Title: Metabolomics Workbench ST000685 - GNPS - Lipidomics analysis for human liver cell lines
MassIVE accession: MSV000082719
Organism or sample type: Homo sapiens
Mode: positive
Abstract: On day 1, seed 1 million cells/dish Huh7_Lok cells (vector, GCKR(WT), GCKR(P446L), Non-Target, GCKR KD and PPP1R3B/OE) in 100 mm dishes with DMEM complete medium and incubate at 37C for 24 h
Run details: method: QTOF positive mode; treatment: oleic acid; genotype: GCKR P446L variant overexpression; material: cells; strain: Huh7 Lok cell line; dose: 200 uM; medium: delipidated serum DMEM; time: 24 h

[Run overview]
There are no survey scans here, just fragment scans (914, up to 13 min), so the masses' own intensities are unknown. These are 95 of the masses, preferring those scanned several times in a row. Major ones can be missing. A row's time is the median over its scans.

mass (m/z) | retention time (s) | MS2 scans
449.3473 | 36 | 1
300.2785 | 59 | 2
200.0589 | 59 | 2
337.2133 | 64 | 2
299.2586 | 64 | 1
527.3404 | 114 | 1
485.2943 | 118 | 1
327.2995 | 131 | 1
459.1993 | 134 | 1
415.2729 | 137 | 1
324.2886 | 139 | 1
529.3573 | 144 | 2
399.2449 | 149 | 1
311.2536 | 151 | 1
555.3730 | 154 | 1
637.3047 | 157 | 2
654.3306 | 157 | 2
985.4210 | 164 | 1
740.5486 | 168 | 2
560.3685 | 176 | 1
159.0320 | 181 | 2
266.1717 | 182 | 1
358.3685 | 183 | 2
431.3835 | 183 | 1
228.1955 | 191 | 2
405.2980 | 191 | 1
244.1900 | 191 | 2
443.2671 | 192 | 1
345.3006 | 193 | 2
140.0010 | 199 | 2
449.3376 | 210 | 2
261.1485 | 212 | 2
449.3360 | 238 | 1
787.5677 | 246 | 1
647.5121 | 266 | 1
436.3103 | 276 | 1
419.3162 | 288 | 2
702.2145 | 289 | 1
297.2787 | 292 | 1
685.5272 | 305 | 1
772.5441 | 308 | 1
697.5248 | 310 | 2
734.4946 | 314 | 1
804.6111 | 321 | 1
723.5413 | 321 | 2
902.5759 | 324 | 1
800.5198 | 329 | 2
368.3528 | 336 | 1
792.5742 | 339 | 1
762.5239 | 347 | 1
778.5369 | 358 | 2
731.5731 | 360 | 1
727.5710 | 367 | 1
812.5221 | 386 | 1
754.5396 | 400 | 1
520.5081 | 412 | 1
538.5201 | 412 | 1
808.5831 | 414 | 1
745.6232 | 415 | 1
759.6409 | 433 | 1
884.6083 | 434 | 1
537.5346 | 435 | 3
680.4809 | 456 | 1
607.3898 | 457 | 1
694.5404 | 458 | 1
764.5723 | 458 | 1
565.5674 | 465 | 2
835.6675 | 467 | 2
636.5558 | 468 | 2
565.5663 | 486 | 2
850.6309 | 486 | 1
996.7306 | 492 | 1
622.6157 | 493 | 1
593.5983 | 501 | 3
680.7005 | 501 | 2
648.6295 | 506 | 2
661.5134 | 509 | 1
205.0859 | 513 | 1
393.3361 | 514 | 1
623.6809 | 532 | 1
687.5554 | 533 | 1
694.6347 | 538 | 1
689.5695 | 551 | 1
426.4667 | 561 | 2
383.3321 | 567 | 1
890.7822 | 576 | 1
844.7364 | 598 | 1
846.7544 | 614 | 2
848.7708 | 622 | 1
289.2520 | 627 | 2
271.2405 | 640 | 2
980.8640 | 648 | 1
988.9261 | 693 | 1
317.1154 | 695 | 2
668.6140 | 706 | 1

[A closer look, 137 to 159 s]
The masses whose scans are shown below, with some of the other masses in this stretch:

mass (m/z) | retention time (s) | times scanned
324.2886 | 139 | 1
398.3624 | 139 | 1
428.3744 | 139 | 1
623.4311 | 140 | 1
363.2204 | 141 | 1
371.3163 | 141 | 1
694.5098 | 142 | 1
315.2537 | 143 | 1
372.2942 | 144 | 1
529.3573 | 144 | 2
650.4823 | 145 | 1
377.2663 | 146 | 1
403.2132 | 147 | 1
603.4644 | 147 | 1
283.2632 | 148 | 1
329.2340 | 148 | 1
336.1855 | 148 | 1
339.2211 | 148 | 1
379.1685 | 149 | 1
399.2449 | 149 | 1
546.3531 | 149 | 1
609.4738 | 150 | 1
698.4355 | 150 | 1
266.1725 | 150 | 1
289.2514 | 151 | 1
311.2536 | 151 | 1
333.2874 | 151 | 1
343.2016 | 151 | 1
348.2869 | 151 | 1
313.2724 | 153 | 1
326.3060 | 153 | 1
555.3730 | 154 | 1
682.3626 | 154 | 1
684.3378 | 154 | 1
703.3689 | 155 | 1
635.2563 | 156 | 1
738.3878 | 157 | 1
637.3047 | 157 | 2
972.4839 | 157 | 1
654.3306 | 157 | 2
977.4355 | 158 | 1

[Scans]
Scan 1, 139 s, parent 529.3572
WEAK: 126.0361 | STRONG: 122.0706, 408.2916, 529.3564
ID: Ion C30H49N4O2S+, likely [M]+ of C30H49N4O2S; structure open. Confidence 0.88.
Possible structures for C30H49N4O2S [M]+ (probability):
CCCCCCCCC=CCCCCCCCC(=O)OCCc1sc[n+](Cc2cnc(C)nc2N)c1C (in silico) 0.14
something else 0.86
Peaks:
m/z 122.0706 C6H8N3+
m/z 126.0361 C6H8NS+
m/z 408.2916 C24H42NO2S+
m/z 529.3564 precursor

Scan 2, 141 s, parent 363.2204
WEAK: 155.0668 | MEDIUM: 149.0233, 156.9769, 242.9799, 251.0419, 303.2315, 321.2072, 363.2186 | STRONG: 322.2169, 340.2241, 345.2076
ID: Neutral losses: H2O to 345.2076, C2H2O to 321.2072. No formula scored well. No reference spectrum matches.

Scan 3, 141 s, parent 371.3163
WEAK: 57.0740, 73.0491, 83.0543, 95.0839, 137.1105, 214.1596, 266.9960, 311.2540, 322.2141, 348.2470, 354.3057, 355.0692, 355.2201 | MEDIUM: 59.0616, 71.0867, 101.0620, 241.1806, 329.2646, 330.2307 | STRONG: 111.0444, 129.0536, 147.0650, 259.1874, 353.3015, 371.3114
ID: Composition C22H43O4+; not identified further. This scan alone may not settle the call. Confidence 0.97.
Peaks:
m/z 111.0444 C6H7O2+
m/z 129.0536 C6H9O3+
m/z 147.0650 C6H11O4+
m/z 241.1806 C14H25O3+
m/z 353.3015 C22H41O3+ (loss of H2O)
m/z 371.3114 precursor

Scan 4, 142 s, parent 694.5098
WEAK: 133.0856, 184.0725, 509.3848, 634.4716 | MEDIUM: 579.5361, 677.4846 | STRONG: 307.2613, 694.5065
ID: Ion formula probably C34H73NNaO11+. Another ion of the same compound would help confirm this.

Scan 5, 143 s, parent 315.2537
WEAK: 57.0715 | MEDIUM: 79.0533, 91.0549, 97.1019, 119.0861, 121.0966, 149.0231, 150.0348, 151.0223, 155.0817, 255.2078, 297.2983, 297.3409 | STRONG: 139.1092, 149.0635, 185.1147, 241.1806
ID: Composition C18H35O4+; not identified further.

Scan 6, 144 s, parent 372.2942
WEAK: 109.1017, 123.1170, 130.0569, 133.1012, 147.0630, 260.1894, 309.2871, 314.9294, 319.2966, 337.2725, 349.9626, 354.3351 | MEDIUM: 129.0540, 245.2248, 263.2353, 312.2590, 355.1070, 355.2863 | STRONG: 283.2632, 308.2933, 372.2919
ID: Fragments with one fitting formula: 133.1012 C10H13+. Tentative formulas, best first: C21H42NO2S+ 0.34. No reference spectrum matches.

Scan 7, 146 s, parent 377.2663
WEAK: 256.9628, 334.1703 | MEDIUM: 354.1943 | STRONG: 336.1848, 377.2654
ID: Composition C21H38NaO4+; not identified further. Another ion of the same compound would help confirm this.

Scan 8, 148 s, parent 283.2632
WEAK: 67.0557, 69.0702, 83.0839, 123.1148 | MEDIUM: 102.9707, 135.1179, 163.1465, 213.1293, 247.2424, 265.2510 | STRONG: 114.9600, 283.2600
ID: Composition C18H35O2+; not identified further. This scan alone may not settle the call.

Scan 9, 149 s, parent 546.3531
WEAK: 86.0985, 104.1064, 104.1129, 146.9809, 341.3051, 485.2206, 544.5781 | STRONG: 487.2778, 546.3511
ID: Probably LPC 18:0, C26H54NO7P, as [M+Na]+. Confidence 0.73.
Peaks:
m/z 104.1064 C5H14NO+
m/z 146.9809 C2H5NaO4P+
m/z 341.3051 C21H41O3+
m/z 487.2778 C23H45NaO7P+ (loss of C3H9N)
m/z 546.3511 precursor

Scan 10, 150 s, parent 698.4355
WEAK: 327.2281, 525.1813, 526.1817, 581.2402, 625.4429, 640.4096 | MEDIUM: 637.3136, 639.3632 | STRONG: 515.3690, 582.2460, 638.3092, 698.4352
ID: Ion formula probably C35H66NNaO9P+. This scan alone may not settle the call.

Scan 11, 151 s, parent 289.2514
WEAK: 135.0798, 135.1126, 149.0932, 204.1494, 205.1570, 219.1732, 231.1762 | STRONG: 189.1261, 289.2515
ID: Ion formula probably C20H33O+. Confidence 0.76.
Peaks:
m/z 135.0798 C9H11O+
m/z 189.1261 C13H17O+
m/z 219.1732 C15H23O+ (loss of C5H10)
m/z 289.2515 precursor

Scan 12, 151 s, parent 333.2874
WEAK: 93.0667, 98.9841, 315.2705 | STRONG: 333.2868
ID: Ion formula probably C19H38N2NaO+. Another ion of the same compound would help confirm this.

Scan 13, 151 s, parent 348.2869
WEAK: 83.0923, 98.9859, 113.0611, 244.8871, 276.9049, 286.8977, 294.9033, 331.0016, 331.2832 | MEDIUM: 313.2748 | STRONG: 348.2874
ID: Ion formula probably C20H39NNaO2+. Another ion of the same compound would help confirm this.

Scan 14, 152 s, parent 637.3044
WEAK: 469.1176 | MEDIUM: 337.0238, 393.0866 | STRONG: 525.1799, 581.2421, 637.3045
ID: Ion formula probably C33H51O8P2+. Another ion of the same compound would help confirm this. Confidence 0.76.
Peaks:
m/z 393.0866 C15H23O8P2+
m/z 469.1176 C21H27O8P2+
m/z 525.1799 C25H35O8P2+
m/z 581.2421 C29H43O8P2+ (loss of C4H8)
m/z 637.3045 precursor

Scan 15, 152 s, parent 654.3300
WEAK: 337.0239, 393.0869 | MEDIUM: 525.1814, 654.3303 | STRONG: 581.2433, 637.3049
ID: Tentatively CC(C)(C)c1ccc(OP2(=O)OCC3(CO2)COP(=O)(Oc2ccc(C(C)(C)C)cc2C(C)(C)C)OC3)c(C(C)(C)C)c1 (C33H50O8P2, [M+NH4]+). Confidence 0.63.
Possible structures for C33H50O8P2 [M+NH4]+ (probability):
CC(C)(C)c1ccc(OP2(=O)OCC3(CO2)COP(=O)(Oc2ccc(C(C)(C)C)cc2C(C)(C)C)OC3)c(C(C)(C)C)c1 0.63
something else 0.37
Peaks:
m/z 393.0869 C15H23O8P2+
m/z 525.1814 C25H35O8P2+
m/z 581.2433 C29H43O8P2+ (loss of C4H11N)
m/z 637.3049 C33H51O8P2+ (loss of NH3)
m/z 654.3303 precursor

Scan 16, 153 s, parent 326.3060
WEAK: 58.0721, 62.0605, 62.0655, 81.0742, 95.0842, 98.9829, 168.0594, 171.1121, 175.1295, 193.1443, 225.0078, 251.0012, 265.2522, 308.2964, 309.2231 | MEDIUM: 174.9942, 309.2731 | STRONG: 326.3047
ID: Ion formula probably C20H40NO2+.

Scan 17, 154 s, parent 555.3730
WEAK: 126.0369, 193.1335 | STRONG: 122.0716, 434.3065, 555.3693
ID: Ion formula probably C32H51N4O2S+. Confidence 0.68. Class: Diazines.
Possible structures for C32H51N4O2S [M]+ (probability):
CCCCCC=CCC=CCCCCCCCCCC(=O)OCCc1sc[n+](Cc2cnc(C)nc2N)c1C (in silico) 0.11
CCCCCC=CCC=CCCCCCCCCCC(=O)Nc1nc(C)ncc1C[n+]1csc(CCO)c1C (in silico) 0.04
something else 0.85
Peaks:
m/z 122.0716 C6H8N3+
m/z 126.0369 C6H8NS+
m/z 193.1335 C11H17N2O+
m/z 555.3693 precursor

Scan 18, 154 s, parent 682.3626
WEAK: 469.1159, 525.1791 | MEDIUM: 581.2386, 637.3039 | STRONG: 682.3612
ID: Neutral losses: C2H7N to 637.3039. Tentative formulas, best first: C31H56NO15+ 0.30. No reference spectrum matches.

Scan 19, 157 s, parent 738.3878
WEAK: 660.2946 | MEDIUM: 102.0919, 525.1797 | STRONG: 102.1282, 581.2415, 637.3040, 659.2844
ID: Fragments with one fitting formula: 102.1282 C6H16N+, 102.0919 C5H12NO+. No formula scored well. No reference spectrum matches.

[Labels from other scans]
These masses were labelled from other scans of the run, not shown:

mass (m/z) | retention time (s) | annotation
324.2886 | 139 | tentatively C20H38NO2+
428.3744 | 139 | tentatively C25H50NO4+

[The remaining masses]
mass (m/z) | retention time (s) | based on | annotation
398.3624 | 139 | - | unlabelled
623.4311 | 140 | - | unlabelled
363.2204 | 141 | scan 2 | unlabelled
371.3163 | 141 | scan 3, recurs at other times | probably C22H43O4+ (perhaps background, or a peak's tail)
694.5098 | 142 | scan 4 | tentatively C34H73NNaO11+
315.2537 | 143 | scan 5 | probably C18H35O4+
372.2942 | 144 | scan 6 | unlabelled
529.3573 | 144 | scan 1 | probably C30H49N4O2S [M]+
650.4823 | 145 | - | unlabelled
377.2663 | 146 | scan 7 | probably C21H38NaO4+
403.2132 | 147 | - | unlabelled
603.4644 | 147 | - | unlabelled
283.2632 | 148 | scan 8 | probably C18H35O2+
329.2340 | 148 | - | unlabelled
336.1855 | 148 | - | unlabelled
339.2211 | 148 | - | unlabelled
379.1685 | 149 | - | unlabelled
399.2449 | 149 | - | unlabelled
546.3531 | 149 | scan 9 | likely LPC 18:0, C26H54NO7P [M+Na]+
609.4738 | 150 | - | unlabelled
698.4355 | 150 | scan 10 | tentatively C35H66NNaO9P+
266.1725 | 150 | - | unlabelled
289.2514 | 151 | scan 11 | tentatively C20H33O+
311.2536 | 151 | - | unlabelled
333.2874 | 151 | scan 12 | tentatively C19H38N2NaO+
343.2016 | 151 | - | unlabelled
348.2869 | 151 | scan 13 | tentatively C20H39NNaO2+
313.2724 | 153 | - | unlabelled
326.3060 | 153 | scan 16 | tentatively C20H40NO2+
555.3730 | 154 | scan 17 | tentatively C32H51N4O2S+
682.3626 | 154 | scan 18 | unlabelled
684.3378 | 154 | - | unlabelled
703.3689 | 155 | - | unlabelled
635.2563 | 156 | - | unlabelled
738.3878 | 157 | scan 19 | unlabelled
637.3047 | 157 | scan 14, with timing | probably [M+H]+ of the molecule that gives 654.3306 (C33H50O8P2), usually a lab contaminant
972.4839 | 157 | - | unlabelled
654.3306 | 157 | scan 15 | tentatively CC(C)(C)c1ccc(OP2(=O)OCC3(CO2)COP(=O)(Oc2ccc(C(C)(C)C)cc2C(C)(C)C)OC3)c(C(C)(C)C)c1, C33H50O8P2 [M+NH4]+, usually a lab contaminant
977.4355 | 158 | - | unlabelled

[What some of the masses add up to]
- At 157 s, 2 masses probably come from one molecule, tentatively CC(C)(C)c1ccc(OP2(=O)OCC3(CO2)COP(=O)(Oc2ccc(C(C)(C)C)cc2C(C)(C)C)OC3)c(C(C)(C)C)c1 (C33H50O8P2), usually a lab contaminant: 654.3306 [M+NH4]+ and 637.3047 [M+H]+.